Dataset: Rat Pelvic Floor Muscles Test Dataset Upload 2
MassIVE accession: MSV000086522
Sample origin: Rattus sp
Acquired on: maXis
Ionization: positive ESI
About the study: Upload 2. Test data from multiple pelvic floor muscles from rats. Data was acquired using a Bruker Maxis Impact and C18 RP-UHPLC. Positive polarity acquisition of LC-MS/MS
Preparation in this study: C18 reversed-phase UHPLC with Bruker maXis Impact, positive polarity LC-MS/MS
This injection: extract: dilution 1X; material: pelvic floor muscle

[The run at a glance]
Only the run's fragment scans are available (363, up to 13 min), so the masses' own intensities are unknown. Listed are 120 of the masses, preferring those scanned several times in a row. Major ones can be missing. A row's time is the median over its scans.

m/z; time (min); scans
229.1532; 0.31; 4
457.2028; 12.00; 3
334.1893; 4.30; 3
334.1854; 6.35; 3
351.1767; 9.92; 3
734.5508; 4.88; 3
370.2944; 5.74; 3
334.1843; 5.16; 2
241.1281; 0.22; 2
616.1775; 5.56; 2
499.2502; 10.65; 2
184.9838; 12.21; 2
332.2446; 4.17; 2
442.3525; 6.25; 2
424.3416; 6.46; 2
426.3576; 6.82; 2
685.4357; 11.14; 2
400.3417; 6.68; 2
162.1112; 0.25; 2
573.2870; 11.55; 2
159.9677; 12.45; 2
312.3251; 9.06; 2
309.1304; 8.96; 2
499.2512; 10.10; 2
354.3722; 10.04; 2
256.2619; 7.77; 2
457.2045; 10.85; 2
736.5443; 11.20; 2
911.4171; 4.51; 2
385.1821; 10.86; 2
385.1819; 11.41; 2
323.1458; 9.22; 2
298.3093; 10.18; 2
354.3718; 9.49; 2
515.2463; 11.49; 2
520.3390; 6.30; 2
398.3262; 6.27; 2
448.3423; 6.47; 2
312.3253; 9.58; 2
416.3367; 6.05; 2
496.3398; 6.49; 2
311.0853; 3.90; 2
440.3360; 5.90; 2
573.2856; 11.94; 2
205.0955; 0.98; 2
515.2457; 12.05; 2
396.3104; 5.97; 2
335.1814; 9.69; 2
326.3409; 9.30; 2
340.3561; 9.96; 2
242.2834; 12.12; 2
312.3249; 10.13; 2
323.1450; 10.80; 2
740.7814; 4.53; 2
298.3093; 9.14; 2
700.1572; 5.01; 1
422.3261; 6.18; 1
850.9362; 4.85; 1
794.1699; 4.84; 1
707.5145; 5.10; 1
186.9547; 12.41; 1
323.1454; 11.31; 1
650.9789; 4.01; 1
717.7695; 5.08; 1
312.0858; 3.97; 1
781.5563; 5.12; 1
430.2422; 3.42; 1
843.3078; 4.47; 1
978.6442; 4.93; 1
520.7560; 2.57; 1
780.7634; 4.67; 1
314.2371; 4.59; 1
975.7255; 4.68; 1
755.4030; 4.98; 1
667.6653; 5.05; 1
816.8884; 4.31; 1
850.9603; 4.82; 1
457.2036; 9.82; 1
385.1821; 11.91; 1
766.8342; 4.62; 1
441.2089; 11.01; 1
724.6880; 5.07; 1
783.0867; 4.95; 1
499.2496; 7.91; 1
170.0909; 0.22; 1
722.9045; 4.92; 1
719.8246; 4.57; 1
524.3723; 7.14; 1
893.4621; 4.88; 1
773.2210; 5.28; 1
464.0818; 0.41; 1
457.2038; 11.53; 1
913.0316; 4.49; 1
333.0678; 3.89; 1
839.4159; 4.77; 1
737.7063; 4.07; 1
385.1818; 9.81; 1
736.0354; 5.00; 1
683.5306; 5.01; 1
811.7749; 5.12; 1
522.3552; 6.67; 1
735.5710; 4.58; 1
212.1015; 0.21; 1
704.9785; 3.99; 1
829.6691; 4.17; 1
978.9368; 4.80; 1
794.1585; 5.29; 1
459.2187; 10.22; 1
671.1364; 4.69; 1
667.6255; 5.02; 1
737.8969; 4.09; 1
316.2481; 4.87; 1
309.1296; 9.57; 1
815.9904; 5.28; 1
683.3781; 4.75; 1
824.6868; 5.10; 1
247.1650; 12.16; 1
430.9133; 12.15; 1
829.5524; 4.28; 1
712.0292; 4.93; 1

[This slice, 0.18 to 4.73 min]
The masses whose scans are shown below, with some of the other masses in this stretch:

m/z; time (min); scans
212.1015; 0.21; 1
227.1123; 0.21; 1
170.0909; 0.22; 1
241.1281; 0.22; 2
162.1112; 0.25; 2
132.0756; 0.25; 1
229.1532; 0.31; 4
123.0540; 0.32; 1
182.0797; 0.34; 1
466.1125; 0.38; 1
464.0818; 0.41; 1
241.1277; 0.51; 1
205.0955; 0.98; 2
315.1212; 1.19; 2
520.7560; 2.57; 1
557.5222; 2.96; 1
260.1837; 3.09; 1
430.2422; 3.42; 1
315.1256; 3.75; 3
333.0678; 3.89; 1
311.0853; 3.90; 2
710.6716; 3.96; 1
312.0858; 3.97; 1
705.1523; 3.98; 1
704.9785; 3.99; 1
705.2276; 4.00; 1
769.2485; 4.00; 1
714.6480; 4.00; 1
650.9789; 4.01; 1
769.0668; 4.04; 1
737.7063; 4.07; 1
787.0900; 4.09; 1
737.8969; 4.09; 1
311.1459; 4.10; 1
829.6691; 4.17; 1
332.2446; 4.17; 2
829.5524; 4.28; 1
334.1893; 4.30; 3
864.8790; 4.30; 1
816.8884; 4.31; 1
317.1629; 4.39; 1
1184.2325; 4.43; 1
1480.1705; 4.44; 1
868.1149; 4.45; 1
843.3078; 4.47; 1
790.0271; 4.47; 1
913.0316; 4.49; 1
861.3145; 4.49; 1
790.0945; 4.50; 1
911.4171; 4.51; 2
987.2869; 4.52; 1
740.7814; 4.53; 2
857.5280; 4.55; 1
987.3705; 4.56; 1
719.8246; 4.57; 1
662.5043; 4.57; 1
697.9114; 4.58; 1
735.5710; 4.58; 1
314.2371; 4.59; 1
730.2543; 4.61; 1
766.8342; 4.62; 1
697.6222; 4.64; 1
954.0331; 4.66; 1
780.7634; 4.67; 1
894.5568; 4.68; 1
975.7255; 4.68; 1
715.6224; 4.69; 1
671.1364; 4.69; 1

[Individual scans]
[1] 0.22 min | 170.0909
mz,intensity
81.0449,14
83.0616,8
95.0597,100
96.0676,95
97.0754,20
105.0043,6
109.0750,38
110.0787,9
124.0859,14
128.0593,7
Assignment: Neutral losses: C2H5NO2 (glycine) to 95.0597. 3-methylhistidine, C7H11N3O2, [M+H]+, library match (level 2). SMILES Cn1cncc1CC(N)C(=O)O Could also be 1-Methyl-L-histidine (Cn1cnc(CC(N)C(=O)O)c1). Belongs to Organic acids and derivatives > Carboxylic acids and derivatives.

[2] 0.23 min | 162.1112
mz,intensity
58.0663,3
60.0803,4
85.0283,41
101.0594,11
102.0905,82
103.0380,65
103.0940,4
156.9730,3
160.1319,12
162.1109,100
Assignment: Fragment formulas: 103.0380 C4H7O3+, 102.0905 C5H12NO+, 101.0594 C5H9O2+, 85.0283 C4H5O2+, 60.0803 C3H10N+. Composition C7H16NO3+; not identified further. (p = 1.00)

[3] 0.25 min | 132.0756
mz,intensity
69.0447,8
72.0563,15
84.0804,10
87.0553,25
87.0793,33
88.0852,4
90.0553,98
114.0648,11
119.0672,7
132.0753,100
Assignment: Losses: H2O (water) to 114.0648. Putatively Creatine (C4H9N3O2, [M+H]+): CN(CC(=O)O)C(=N)N

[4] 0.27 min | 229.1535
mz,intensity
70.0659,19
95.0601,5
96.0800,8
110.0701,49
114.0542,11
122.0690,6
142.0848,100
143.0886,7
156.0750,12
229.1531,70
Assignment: Assigned ions: 142.0848 C7H12NO2+, 114.0542 C5H8NO2+, 96.0800 C6H10N+, 95.0601 C5H7N2+, 70.0659 C4H8N+. [M]+ of C11H21N2O3, probably Tmap, CC(C(=O)N1CCCC1C(=O)[O-])[N+](C)(C)C. (p = 0.77).
Possible structures for C11H20N2O3 [M]+ (probability): 77% Tmap, CC(C(=O)N1CCCC1C(=O)[O-])[N+](C)(C)C; 23% something else

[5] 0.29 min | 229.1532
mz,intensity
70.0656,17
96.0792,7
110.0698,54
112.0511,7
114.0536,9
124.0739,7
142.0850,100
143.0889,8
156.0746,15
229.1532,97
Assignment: Assigned ions: 142.0850 C7H12NO2+, 114.0536 C5H8NO2+, 70.0656 C4H8N+. [M]+ of C11H21N2O3, probably Tmap, CC(C(=O)N1CCCC1C(=O)[O-])[N+](C)(C)C. (p = 0.76).
Possible structures for C11H20N2O3 [M]+ (probability): 76% Tmap, CC(C(=O)N1CCCC1C(=O)[O-])[N+](C)(C)C; 24% something else

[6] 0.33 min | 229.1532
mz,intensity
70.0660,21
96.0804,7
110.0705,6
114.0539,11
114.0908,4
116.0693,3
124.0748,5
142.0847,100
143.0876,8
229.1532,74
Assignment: Peaks explained: 142.0847 C7H12NO2+, 124.0748 C7H10NO+, 114.0539 C5H8NO2+, 96.0804 C6H10N+. Tentatively Tmap, CC(C(=O)N1CCCC1C(=O)[O-])[N+](C)(C)C (C11H21N2O3, [M]+). (p = 0.68).
Possible structures (probability): 68% Tmap, CC(C(=O)N1CCCC1C(=O)[O-])[N+](C)(C)C as [M]+; 3% C[N+](C)(C)CCC(=O)N1CCCC1C(=O)O as [M]+ (in silico); 29% something else

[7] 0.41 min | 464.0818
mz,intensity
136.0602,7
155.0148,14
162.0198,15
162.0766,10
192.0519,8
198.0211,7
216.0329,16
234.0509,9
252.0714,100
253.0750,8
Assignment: Tentative: 2-[[9-[(2S,3S,4R,5R)-3,4-dihydroxy-5-(phosphonooxymethyl)oxolan-2-yl]purin-6-yl]amino]butanedioic acid (C14H18N5O11P, [M+H]+), O=C(O)CC(Nc1ncnc2c1ncn2C1OC(COP(=O)(O)O)C(O)C1O)C(=O)O, or a close isomer. Belongs to Nucleosides, nucleotides, and analogues / Purine nucleotides.

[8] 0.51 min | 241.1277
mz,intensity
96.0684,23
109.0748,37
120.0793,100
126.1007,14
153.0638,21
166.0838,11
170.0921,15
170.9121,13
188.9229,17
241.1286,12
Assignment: [M+H]+ of C10H16N4O3, probably Anserine, Cn1cncc1CC(NC(=O)CCN)C(=O)O. (p = 0.87). Class: Peptidomimetics. A better scan would help confirm this.
Possible structures for C10H16N4O3 [M+H]+ (probability): 87% Anserine, Cn1cncc1CC(NC(=O)CCN)C(=O)O; 13% something else

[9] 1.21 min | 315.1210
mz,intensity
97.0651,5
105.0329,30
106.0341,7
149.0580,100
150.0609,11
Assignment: Peaks explained: 149.0580 C9H9O2+, 105.0329 C7H5O+. [M+H]+ of C18H18O5, probably Diethylene glycol dibenzoate, O=C(OCCOCCOC(=O)c1ccccc1)c1ccccc1. (p = 0.72).
Possible structures for C18H18O5 [M+H]+ (probability): 72% Diethylene glycol dibenzoate, O=C(OCCOCCOC(=O)c1ccccc1)c1ccccc1; 28% something else

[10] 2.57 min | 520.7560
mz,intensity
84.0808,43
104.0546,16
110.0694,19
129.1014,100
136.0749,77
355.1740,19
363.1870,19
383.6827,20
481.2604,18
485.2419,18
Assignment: Small ions: 84.0808 C5H10N+.

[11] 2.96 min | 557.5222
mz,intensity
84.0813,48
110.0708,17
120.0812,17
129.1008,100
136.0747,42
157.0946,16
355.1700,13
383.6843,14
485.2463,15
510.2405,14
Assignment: Tentative formulas, best first: C33H69N2O4+, score 0.55. If C33H69N2O4+: assigned product ions: 157.0946 C7H13N2O2+, 136.0747 C8H10NO+, 84.0813 C5H10N+.

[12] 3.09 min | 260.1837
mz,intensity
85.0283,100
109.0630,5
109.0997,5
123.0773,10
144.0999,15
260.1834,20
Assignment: Assigned product ions: 144.0999 C7H14NO2+, 85.0283 C4H5O2+. Best ion formula, uncertain: C13H26NO4+. (p = 0.90) Class: Fatty Acyls.

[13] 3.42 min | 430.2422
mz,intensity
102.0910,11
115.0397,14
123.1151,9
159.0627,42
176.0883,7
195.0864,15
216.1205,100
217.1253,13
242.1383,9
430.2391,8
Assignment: Peaks explained: 242.1383 C12H20NO4+, 216.1205 C10H18NO4+, 195.0864 C7H15O6+, 159.0627 C7H11O4+, 123.1151 C9H15+, 102.0910 C5H12NO+. [M+H]+ of C21H35NO8, probably COC(=O)CCC(=O)OCCN1C(C)(C)CC(OC(=O)CCC(=O)OC)CC1(C)C. (p = 0.77). Class: Carboxylic acids and derivatives.
Possible structures for C21H35NO8 [M+H]+ (probability): 77% COC(=O)CCC(=O)OCCN1C(C)(C)CC(OC(=O)CCC(=O)OC)CC1(C)C; 23% something else

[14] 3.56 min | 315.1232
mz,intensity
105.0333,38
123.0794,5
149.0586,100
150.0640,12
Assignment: Tentatively Diethylene glycol dibenzoate, O=C(OCCOCCOC(=O)c1ccccc1)c1ccccc1 (C18H18O5, [M+H]+). (p = 0.69).
Possible structures for C18H18O5 [M+H]+ (probability): 69% Diethylene glycol dibenzoate, O=C(OCCOCCOC(=O)c1ccccc1)c1ccccc1; 31% something else

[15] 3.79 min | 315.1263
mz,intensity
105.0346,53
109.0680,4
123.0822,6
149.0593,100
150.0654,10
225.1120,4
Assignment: Tentative formulas, best first: C16H19N4OS+, score 0.18.

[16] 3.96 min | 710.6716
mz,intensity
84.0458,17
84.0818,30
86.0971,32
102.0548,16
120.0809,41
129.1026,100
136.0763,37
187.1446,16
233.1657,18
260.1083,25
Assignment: Small ions: 102.0548 C4H8NO2+, 86.0971 C5H12N+.

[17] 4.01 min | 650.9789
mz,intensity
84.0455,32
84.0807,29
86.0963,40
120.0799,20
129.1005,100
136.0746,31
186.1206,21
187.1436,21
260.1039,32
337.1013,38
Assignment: Small ions: 86.0963 C5H12N+, 84.0807 C5H10N+.

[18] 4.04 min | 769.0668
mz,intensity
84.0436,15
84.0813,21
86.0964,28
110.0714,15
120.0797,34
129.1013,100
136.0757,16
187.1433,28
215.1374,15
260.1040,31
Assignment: Small ions: 136.0757 C8H10NO+, 86.0964 C5H12N+, 84.0813 C5H10N+, 84.0436 C4H6NO+.

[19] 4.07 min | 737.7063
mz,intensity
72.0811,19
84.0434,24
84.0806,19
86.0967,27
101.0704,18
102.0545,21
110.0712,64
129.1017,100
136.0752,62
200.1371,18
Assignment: Small ions: 102.0545 C4H8NO2+, 86.0967 C5H12N+, 84.0806 C5H10N+, 84.0434 C4H6NO+, 72.0811 C4H10N+. Tentative formulas, best first: C46H93N2O4+, score 0.47.

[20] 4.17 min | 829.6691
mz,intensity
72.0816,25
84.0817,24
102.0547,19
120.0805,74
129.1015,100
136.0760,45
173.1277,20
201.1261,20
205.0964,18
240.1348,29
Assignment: Small ions: 102.0547 C4H8NO2+.

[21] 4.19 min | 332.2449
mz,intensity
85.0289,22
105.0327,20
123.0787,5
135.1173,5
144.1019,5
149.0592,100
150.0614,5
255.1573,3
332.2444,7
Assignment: Small ions: 144.1019 C7H14NO2+, 85.0289 C4H5O2+.

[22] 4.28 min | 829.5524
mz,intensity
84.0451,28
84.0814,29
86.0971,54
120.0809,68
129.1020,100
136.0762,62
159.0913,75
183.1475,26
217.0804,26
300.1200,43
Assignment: Small ions: 84.0814 C5H10N+.

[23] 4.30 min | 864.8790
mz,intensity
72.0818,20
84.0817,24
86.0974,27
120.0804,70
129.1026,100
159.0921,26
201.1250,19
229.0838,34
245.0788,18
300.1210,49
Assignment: Unassigned.

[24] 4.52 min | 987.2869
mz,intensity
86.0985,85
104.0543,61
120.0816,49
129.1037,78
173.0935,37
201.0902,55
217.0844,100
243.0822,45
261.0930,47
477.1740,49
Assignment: Unassigned.

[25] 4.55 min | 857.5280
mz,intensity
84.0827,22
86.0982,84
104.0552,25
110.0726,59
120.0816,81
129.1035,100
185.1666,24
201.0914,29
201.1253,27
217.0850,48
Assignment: Unknown.

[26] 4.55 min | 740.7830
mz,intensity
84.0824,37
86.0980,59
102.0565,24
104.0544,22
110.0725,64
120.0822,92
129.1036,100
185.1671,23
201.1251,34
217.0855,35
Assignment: Not annotated.

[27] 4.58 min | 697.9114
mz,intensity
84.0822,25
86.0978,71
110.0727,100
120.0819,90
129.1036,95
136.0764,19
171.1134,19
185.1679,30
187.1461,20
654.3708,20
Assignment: No annotation.

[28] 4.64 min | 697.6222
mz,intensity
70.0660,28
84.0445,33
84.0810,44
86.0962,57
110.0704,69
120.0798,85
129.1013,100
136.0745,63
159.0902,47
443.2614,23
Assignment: Small ions: 159.0902 C10H11N2+, 86.0962 C5H12N+, 84.0810 C5H10N+, 84.0445 C4H6NO+.

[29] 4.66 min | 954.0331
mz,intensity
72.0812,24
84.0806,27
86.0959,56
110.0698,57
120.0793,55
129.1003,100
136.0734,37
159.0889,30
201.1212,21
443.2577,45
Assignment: Small ions: 86.0959 C5H12N+, 84.0806 C5H10N+, 72.0812 C4H10N+.

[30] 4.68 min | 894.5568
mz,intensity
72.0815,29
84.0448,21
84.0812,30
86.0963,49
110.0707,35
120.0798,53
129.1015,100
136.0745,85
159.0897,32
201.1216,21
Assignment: Small ions: 86.0963 C5H12N+, 84.0812 C5H10N+, 84.0448 C4H6NO+, 72.0815 C4H10N+.

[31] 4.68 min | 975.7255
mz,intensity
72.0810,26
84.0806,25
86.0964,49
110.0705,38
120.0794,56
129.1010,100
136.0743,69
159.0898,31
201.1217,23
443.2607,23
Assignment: Small ions: 86.0964 C5H12N+, 84.0806 C5H10N+, 72.0810 C4H10N+.

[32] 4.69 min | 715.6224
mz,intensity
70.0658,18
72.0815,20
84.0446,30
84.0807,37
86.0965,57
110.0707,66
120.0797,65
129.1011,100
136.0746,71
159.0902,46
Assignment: Small ions: 159.0902 C10H11N2+, 86.0965 C5H12N+, 84.0807 C5H10N+, 84.0446 C4H6NO+, 72.0815 C4H10N+.

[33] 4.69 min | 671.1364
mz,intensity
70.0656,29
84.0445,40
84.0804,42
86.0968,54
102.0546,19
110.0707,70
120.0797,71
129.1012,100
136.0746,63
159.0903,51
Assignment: Small ions: 102.0546 C4H8NO2+, 86.0968 C5H12N+, 84.0804 C5H10N+, 84.0445 C4H6NO+, 70.0656 C4H8N+.

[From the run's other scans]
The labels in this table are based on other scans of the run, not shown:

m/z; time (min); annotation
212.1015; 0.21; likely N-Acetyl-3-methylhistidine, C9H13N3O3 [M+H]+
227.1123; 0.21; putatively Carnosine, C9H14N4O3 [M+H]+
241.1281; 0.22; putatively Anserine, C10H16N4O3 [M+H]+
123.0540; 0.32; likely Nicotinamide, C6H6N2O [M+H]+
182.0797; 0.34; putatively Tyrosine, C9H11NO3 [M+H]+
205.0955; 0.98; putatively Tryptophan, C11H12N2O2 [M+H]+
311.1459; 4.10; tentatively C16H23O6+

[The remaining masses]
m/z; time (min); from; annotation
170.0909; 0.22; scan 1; putatively 3-methylhistidine or an isomer, C7H11N3O2 [M+H]+
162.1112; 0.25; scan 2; C7H16NO3+
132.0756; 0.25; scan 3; putatively Creatine, C4H9N3O2 [M+H]+
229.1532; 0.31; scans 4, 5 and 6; likely Tmap, C11H21N2O3 [M]+
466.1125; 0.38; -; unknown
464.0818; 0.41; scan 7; tentatively 2-[[9-[(2S,3S,4R,5R)-3,4-dihydroxy-5-(phosphonooxymethyl)oxolan-2-yl]purin-6-yl]amino]butanedioic acid or an isomer, C14H18N5O11P [M+H]+
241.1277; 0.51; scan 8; likely Anserine, C10H16N4O3 [M+H]+
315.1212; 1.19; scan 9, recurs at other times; likely Diethylene glycol dibenzoate, C18H18O5 [M+H]+, usually a lab contaminant (perhaps background, or a peak's tail)
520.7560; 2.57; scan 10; unknown
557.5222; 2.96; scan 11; unknown
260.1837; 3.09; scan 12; tentatively C13H26NO4+
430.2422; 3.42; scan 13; likely COC(=O)CCC(=O)OCCN1C(C)(C)CC(OC(=O)CCC(=O)OC)CC1(C)C, C21H35NO8 [M+H]+, usually a lab contaminant
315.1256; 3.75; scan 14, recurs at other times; tentatively Diethylene glycol dibenzoate, C18H18O5 [M+H]+, usually a lab contaminant (perhaps background, or a peak's tail)
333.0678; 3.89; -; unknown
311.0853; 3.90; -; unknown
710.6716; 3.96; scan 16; unknown
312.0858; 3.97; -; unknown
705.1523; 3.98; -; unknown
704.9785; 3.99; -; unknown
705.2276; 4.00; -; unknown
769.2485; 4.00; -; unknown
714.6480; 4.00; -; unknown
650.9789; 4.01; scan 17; unknown
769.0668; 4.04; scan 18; unknown
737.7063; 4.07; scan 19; unknown
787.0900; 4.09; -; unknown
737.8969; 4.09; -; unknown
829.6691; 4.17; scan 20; unknown
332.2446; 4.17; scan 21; unknown
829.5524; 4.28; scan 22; unknown
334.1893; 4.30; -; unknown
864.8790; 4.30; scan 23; unknown
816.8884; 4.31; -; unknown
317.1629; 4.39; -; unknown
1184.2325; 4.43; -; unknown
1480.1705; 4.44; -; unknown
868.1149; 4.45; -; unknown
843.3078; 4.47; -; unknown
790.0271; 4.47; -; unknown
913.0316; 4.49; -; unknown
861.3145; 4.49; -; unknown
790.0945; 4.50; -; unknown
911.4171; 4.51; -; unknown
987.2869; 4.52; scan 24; unknown
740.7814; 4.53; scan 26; unknown
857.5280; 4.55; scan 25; unknown
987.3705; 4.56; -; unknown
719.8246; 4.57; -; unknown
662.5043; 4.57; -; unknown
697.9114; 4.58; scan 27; unknown
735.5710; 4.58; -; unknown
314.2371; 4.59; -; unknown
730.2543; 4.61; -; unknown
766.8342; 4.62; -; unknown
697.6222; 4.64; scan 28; unknown
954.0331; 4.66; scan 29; unknown
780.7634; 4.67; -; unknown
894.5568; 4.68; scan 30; unknown
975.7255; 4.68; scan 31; unknown
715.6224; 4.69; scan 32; unknown
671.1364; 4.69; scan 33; unknown